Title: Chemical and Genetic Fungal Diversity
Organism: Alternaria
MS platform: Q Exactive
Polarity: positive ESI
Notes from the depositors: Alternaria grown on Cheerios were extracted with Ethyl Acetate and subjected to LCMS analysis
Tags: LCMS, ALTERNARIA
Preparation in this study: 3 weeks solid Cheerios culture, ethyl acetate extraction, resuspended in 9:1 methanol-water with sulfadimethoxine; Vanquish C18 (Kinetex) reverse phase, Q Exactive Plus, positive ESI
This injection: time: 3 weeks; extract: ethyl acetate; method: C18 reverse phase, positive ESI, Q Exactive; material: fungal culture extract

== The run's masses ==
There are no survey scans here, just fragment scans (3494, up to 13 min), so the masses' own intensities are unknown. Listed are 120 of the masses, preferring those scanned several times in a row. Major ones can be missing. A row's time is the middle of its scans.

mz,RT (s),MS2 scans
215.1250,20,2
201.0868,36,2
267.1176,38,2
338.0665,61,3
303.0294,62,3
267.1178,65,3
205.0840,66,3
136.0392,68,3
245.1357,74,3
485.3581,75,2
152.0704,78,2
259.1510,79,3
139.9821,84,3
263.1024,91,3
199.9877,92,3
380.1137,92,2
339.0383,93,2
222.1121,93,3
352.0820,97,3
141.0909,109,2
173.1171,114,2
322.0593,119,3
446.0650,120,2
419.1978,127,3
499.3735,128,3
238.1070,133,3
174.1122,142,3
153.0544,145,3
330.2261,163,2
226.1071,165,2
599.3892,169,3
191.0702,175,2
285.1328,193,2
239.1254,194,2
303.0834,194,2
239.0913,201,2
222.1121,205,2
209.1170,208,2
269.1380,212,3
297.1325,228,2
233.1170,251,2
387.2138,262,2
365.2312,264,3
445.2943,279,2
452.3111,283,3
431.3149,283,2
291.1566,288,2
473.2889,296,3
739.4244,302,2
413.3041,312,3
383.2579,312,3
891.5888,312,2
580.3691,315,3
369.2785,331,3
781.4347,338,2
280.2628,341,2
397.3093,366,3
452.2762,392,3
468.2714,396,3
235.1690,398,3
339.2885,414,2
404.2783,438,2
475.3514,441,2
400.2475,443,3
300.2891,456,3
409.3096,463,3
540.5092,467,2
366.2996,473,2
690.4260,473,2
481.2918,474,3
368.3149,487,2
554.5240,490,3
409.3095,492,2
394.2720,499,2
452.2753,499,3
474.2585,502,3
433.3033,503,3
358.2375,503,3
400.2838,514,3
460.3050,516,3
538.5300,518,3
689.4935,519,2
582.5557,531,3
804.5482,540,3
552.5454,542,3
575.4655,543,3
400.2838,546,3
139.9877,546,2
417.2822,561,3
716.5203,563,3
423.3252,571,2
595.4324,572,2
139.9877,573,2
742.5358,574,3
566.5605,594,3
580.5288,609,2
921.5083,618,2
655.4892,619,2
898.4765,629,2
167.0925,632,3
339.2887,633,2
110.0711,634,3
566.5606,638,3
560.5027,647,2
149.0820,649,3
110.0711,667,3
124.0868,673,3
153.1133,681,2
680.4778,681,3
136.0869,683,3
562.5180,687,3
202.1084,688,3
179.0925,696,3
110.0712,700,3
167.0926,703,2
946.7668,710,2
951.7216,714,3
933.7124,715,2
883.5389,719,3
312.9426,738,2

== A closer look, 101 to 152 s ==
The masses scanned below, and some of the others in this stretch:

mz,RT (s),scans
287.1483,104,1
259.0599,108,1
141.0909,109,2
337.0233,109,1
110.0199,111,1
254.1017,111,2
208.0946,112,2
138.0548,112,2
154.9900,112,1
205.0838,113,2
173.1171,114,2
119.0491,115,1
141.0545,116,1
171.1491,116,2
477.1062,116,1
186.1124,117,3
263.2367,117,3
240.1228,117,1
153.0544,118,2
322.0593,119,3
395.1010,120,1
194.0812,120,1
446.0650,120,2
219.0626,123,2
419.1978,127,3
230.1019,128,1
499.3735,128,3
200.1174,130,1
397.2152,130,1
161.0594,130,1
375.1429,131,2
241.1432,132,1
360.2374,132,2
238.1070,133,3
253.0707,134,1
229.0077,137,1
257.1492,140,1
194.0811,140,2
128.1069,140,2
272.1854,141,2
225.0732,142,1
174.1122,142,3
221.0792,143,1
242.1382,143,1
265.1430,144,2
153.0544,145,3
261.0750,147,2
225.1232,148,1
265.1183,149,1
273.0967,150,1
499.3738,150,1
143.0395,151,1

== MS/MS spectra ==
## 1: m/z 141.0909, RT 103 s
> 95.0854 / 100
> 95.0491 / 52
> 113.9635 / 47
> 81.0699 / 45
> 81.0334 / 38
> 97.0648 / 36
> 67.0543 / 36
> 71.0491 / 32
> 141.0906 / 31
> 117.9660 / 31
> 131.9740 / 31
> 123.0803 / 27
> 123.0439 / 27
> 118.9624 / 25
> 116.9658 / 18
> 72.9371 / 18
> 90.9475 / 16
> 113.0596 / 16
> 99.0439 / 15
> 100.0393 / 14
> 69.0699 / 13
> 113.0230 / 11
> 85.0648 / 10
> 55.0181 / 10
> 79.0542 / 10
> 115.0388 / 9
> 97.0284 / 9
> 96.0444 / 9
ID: Assigned ions: 97.0648 C6H9O+, 95.0854 C7H11+, 95.0491 C6H7O+, 81.0699 C6H9+, 81.0334 C5H5O+, 67.0543 C5H7+. Likely formula C8H12O2 ([M+H]+, ion C8H13O2+).

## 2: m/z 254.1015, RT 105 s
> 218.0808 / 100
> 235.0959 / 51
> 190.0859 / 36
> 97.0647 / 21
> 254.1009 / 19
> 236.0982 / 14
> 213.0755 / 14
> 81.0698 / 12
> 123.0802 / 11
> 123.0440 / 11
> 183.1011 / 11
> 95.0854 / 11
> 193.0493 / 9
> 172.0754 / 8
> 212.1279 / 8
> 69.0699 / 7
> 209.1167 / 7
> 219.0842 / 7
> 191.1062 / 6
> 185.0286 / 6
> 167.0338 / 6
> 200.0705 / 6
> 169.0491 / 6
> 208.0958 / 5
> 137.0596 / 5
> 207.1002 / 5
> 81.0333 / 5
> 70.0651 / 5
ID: Fragment formulas: 218.0808 C12H12NO3+, 213.0755 C10H13O5+, 190.0859 C11H12NO2+, 97.0647 C6H9O+. Best ion formula, uncertain: C12H16NO5+.

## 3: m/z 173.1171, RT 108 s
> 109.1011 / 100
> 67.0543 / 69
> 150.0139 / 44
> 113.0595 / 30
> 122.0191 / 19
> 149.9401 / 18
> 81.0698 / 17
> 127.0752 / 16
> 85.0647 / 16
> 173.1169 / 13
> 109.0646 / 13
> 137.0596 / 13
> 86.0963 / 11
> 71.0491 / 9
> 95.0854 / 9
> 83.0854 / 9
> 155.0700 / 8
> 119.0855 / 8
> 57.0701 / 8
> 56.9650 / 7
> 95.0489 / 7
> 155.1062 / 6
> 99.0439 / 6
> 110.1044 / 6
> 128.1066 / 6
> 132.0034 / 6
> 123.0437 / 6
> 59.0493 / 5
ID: Losses from the precursor: C2H6O to 127.0752, CH2O2 + H2O to 109.1011. Low-mass fragments fit 127.0752 C7H11O2+, 113.0595 C6H9O2+, 109.1011 C8H13+, 81.0698 C6H9+, 67.0543 C5H7+.

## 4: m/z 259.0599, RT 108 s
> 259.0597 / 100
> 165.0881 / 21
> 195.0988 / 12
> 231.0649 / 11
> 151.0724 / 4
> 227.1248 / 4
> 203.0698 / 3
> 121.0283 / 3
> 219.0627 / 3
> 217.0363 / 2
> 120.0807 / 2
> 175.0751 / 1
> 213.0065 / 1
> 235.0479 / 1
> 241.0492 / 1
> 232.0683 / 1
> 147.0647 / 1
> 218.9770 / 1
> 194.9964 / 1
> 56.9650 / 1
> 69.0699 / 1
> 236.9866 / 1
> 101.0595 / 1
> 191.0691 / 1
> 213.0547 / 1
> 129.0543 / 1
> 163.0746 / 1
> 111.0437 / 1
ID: Composition C14H11O5+; not identified further. A better scan would help confirm this.

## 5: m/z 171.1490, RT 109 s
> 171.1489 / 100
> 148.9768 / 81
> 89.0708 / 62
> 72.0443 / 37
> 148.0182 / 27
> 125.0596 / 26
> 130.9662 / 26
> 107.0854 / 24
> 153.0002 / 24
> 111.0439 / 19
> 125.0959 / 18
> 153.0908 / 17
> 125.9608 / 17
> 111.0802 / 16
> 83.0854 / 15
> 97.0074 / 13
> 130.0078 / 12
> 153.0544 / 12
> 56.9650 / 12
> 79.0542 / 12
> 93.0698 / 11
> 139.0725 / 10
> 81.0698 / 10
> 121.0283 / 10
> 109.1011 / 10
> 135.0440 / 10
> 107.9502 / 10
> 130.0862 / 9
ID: Fragment formulas: 125.0959 C8H13O+, 111.0802 C7H11O+, 107.0854 C8H11+, 89.0708 C3H9N2O+, 83.0854 C6H11+, 72.0443 C3H6NO+. Best ion formula, uncertain: C9H19N2O+.

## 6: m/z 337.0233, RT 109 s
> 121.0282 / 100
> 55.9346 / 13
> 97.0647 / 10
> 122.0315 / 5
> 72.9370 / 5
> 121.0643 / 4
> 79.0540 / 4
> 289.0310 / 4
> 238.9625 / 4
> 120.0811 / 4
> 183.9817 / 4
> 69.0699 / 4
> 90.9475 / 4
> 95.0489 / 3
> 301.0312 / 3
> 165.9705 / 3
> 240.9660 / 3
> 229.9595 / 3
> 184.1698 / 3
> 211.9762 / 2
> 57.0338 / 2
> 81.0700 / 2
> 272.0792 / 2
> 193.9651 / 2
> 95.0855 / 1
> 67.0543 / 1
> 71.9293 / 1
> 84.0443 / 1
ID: Likely iron adduct ion: FeC13H15NO6+. A better scan would help confirm this.

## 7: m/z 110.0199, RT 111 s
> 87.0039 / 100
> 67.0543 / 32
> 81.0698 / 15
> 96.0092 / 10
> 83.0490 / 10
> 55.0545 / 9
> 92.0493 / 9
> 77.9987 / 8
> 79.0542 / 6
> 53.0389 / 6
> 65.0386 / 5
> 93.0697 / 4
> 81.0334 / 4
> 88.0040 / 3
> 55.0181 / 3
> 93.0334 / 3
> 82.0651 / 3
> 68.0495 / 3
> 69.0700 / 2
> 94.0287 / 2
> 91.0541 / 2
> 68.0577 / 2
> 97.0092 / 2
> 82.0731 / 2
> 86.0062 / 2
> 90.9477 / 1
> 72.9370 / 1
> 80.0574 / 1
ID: Not annotated.

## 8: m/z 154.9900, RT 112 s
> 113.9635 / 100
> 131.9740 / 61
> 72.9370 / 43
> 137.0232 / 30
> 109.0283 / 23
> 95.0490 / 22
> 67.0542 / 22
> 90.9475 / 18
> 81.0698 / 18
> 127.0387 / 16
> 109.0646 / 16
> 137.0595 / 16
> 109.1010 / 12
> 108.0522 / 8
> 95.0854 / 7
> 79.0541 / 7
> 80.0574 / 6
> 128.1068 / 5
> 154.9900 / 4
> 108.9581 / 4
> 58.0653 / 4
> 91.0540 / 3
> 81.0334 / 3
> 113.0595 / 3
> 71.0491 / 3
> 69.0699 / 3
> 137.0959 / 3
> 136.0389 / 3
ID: Likely iron adduct ion: FeC4H7N2O+.

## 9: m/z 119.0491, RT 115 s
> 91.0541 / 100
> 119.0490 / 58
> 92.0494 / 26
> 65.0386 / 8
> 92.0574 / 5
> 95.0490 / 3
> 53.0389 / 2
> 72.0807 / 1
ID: Fragment formulas: 91.0541 C7H7+, 65.0386 C5H5+. Composition C8H7O+; not identified further.

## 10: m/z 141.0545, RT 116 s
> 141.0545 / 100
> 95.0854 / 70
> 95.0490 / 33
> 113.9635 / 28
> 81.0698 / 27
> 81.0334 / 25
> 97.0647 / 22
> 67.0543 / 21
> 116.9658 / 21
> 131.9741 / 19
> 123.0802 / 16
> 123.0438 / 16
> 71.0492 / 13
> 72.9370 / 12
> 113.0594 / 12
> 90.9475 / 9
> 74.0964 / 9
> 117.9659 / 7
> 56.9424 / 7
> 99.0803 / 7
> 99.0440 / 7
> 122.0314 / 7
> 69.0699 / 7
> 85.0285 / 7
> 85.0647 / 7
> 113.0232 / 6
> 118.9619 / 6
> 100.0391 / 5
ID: Fragment formulas: 95.0490 C6H7O+, 81.0334 C5H5O+. Best ion formula, uncertain: C7H9O3+.

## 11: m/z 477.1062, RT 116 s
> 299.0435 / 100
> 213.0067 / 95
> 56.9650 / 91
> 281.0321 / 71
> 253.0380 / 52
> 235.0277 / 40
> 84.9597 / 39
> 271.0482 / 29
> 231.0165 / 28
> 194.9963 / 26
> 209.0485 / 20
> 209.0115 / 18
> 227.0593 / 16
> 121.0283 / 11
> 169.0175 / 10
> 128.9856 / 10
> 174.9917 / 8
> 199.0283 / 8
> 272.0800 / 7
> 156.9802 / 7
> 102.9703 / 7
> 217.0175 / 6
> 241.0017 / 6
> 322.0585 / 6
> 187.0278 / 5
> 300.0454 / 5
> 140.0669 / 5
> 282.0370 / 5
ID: Likely metal adduct ion.

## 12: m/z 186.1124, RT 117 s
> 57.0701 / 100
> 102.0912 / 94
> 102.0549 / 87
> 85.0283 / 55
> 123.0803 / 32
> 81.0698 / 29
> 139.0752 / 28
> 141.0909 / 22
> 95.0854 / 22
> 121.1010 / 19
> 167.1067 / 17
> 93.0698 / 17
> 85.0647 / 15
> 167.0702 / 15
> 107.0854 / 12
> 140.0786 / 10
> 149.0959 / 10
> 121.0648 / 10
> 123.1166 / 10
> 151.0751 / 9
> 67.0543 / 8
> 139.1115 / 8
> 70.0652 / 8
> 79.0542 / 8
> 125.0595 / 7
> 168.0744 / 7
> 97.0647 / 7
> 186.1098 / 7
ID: Assigned ions: 123.0803 C8H11O+, 102.0912 C5H12NO+, 102.0549 C4H8NO2+, 85.0283 C4H5O2+, 81.0698 C6H9+, 57.0701 C4H9+. Likely formula C9H15NO3 ([M+H]+, ion C9H16NO3+).
Structure candidates for C9H15NO3 [M+H]+, most likely first:
- CC(=O)CC(=O)NC(=O)CC(C)C (in silico) 0.07
- 2-methyl-N-(3-oxobutanoyl)butanamide, CCC(C)C(=O)NC(=O)CC(C)=O 0.06
- N-(3-oxobutanoyl)pentanamide, CCCCC(=O)NC(=O)CC(C)=O 0.04
- none of these 0.83

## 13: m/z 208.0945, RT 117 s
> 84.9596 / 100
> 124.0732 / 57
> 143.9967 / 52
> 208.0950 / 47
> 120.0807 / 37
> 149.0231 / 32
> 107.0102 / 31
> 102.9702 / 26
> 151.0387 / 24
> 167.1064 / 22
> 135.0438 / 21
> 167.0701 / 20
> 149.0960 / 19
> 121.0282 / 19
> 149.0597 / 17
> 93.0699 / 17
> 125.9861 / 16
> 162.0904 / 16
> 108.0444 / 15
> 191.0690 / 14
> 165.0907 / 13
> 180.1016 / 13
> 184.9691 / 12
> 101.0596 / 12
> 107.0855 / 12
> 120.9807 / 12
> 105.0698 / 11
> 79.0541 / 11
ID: Composition C9H15NNaO3+; not identified further. This ion alone may not settle the call.

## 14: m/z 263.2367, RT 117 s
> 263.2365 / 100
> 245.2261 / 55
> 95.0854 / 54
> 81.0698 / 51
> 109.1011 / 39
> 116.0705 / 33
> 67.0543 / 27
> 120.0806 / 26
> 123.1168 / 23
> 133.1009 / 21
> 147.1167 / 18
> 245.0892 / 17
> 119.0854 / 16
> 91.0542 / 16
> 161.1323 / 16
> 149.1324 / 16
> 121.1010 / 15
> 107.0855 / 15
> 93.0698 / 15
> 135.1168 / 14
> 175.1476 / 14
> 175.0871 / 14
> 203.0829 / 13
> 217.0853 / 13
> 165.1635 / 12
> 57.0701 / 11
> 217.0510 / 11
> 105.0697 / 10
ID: Losses from the precursor: H2O to 245.2261. Low-mass fragments fit 123.1168 C9H15+, 109.1011 C8H13+, 95.0854 C7H11+, 81.0698 C6H9+, 67.0543 C5H7+.

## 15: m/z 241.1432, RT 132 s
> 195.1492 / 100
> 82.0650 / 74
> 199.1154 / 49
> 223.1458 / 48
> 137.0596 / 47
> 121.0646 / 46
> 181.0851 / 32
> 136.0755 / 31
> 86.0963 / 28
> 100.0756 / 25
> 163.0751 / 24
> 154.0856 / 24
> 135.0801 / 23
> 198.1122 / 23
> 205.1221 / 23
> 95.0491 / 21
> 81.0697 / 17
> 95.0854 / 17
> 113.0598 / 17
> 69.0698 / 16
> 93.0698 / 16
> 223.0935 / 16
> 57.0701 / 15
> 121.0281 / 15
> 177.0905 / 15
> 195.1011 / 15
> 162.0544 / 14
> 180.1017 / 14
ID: Losses from the precursor: 2 H2O to 205.1221, C2H6O to 195.1011, C6H10O4 to 95.0854. Low-mass fragments fit 137.0596 C8H9O2+, 135.0801 C9H11O+, 121.0646 C8H9O+, 86.0963 C5H12N+, 82.0650 C5H8N+.

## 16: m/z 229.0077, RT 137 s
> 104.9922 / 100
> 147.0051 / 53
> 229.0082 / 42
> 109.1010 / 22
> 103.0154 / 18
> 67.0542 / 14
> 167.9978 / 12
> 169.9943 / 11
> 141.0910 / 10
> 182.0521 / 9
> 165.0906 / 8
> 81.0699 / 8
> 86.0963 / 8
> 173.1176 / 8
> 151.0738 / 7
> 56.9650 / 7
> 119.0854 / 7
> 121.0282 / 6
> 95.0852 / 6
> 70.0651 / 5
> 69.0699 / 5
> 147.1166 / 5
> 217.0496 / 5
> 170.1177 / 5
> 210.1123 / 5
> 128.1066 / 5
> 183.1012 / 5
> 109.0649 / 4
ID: Unknown.

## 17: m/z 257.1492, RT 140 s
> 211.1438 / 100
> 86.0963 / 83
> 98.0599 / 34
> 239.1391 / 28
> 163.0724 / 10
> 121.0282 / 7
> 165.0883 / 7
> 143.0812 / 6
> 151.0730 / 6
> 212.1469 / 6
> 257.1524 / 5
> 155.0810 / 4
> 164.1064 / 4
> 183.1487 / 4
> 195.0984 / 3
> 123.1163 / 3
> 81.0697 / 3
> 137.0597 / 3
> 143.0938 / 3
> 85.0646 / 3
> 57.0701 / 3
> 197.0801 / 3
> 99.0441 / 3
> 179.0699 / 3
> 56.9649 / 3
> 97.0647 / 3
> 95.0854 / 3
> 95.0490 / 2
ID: Peaks explained: 211.1438 C11H19N2O2+, 98.0599 C5H8NO+, 86.0963 C5H12N+. Likely formula C12H20N2O4 ([M+H]+, ion C12H21N2O4+). Class: Carboxylic acids and derivatives.

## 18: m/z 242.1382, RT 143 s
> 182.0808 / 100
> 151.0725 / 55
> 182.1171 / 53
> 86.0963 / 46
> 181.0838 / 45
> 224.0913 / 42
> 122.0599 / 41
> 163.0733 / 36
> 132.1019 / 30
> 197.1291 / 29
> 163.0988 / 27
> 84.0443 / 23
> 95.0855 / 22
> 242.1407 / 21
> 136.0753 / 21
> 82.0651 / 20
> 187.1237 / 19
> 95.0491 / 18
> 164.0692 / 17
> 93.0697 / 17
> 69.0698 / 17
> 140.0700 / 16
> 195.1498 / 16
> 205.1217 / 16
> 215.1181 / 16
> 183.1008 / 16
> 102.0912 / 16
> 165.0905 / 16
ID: Fragments: 182.1171 C10H16NO2+, 182.0808 C9H12NO3+, 122.0599 C7H8NO+, 86.0963 C5H12N+. Composition C12H20NO4+; not identified further.

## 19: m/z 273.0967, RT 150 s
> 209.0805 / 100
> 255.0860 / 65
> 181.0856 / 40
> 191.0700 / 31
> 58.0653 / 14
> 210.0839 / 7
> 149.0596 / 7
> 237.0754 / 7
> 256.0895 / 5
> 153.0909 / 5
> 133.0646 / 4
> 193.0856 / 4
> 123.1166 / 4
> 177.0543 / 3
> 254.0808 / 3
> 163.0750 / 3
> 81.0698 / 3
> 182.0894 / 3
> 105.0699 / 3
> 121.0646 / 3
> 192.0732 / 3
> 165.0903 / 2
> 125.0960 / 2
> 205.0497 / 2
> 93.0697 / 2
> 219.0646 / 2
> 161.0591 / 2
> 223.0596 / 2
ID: Assigned product ions: 255.0860 C12H15O6+, 237.0754 C12H13O5+, 209.0805 C11H13O4+, 191.0700 C11H11O3+, 181.0856 C10H13O3+, 149.0596 C9H9O2+. Likely formula C12H16O7 ([M+H]+, ion C12H17O7+).

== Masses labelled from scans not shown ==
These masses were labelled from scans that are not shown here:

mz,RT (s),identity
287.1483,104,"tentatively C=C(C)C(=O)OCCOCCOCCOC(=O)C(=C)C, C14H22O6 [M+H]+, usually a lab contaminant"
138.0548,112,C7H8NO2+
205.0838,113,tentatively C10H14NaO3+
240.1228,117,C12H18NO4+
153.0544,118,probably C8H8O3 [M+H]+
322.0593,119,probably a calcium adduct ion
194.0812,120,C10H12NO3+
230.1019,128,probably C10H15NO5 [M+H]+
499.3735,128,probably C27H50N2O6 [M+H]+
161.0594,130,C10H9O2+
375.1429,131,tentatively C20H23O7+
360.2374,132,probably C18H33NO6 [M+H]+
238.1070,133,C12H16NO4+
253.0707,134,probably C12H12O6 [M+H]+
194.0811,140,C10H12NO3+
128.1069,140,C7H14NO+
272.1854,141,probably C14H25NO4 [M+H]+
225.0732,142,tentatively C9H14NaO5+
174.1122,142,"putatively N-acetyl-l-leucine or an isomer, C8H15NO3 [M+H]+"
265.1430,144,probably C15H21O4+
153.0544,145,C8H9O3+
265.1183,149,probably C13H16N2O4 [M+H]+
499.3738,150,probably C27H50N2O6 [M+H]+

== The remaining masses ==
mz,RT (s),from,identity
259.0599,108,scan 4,probably C14H11O5+
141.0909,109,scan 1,probably C8H12O2 [M+H]+
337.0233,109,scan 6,probably an iron adduct ion
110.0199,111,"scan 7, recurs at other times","unlabelled (perhaps background, or a peak's tail)"
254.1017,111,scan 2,tentatively C12H16NO5+
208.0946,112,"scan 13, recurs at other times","probably C9H15NNaO3+ (perhaps background, or a peak's tail)"
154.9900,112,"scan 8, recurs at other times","probably an iron adduct ion (perhaps background, or a peak's tail)"
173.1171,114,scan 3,unlabelled
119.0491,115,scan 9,C8H7O+
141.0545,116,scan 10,tentatively C7H9O3+
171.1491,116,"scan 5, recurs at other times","tentatively C9H19N2O+ (perhaps background, or a peak's tail)"
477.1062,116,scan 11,probably a metal adduct ion
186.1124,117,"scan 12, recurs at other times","probably C9H15NO3 [M+H]+ (perhaps background, or a peak's tail)"
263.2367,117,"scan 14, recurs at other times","unlabelled (perhaps background, or a peak's tail)"
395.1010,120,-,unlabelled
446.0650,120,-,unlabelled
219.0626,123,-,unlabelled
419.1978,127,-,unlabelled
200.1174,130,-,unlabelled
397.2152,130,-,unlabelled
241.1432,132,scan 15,unlabelled
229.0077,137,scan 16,unlabelled
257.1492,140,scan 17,probably C12H20N2O4 [M+H]+
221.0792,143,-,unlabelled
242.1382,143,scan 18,C12H20NO4+
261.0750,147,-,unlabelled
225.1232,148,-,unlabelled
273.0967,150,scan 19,probably C12H16O7 [M+H]+
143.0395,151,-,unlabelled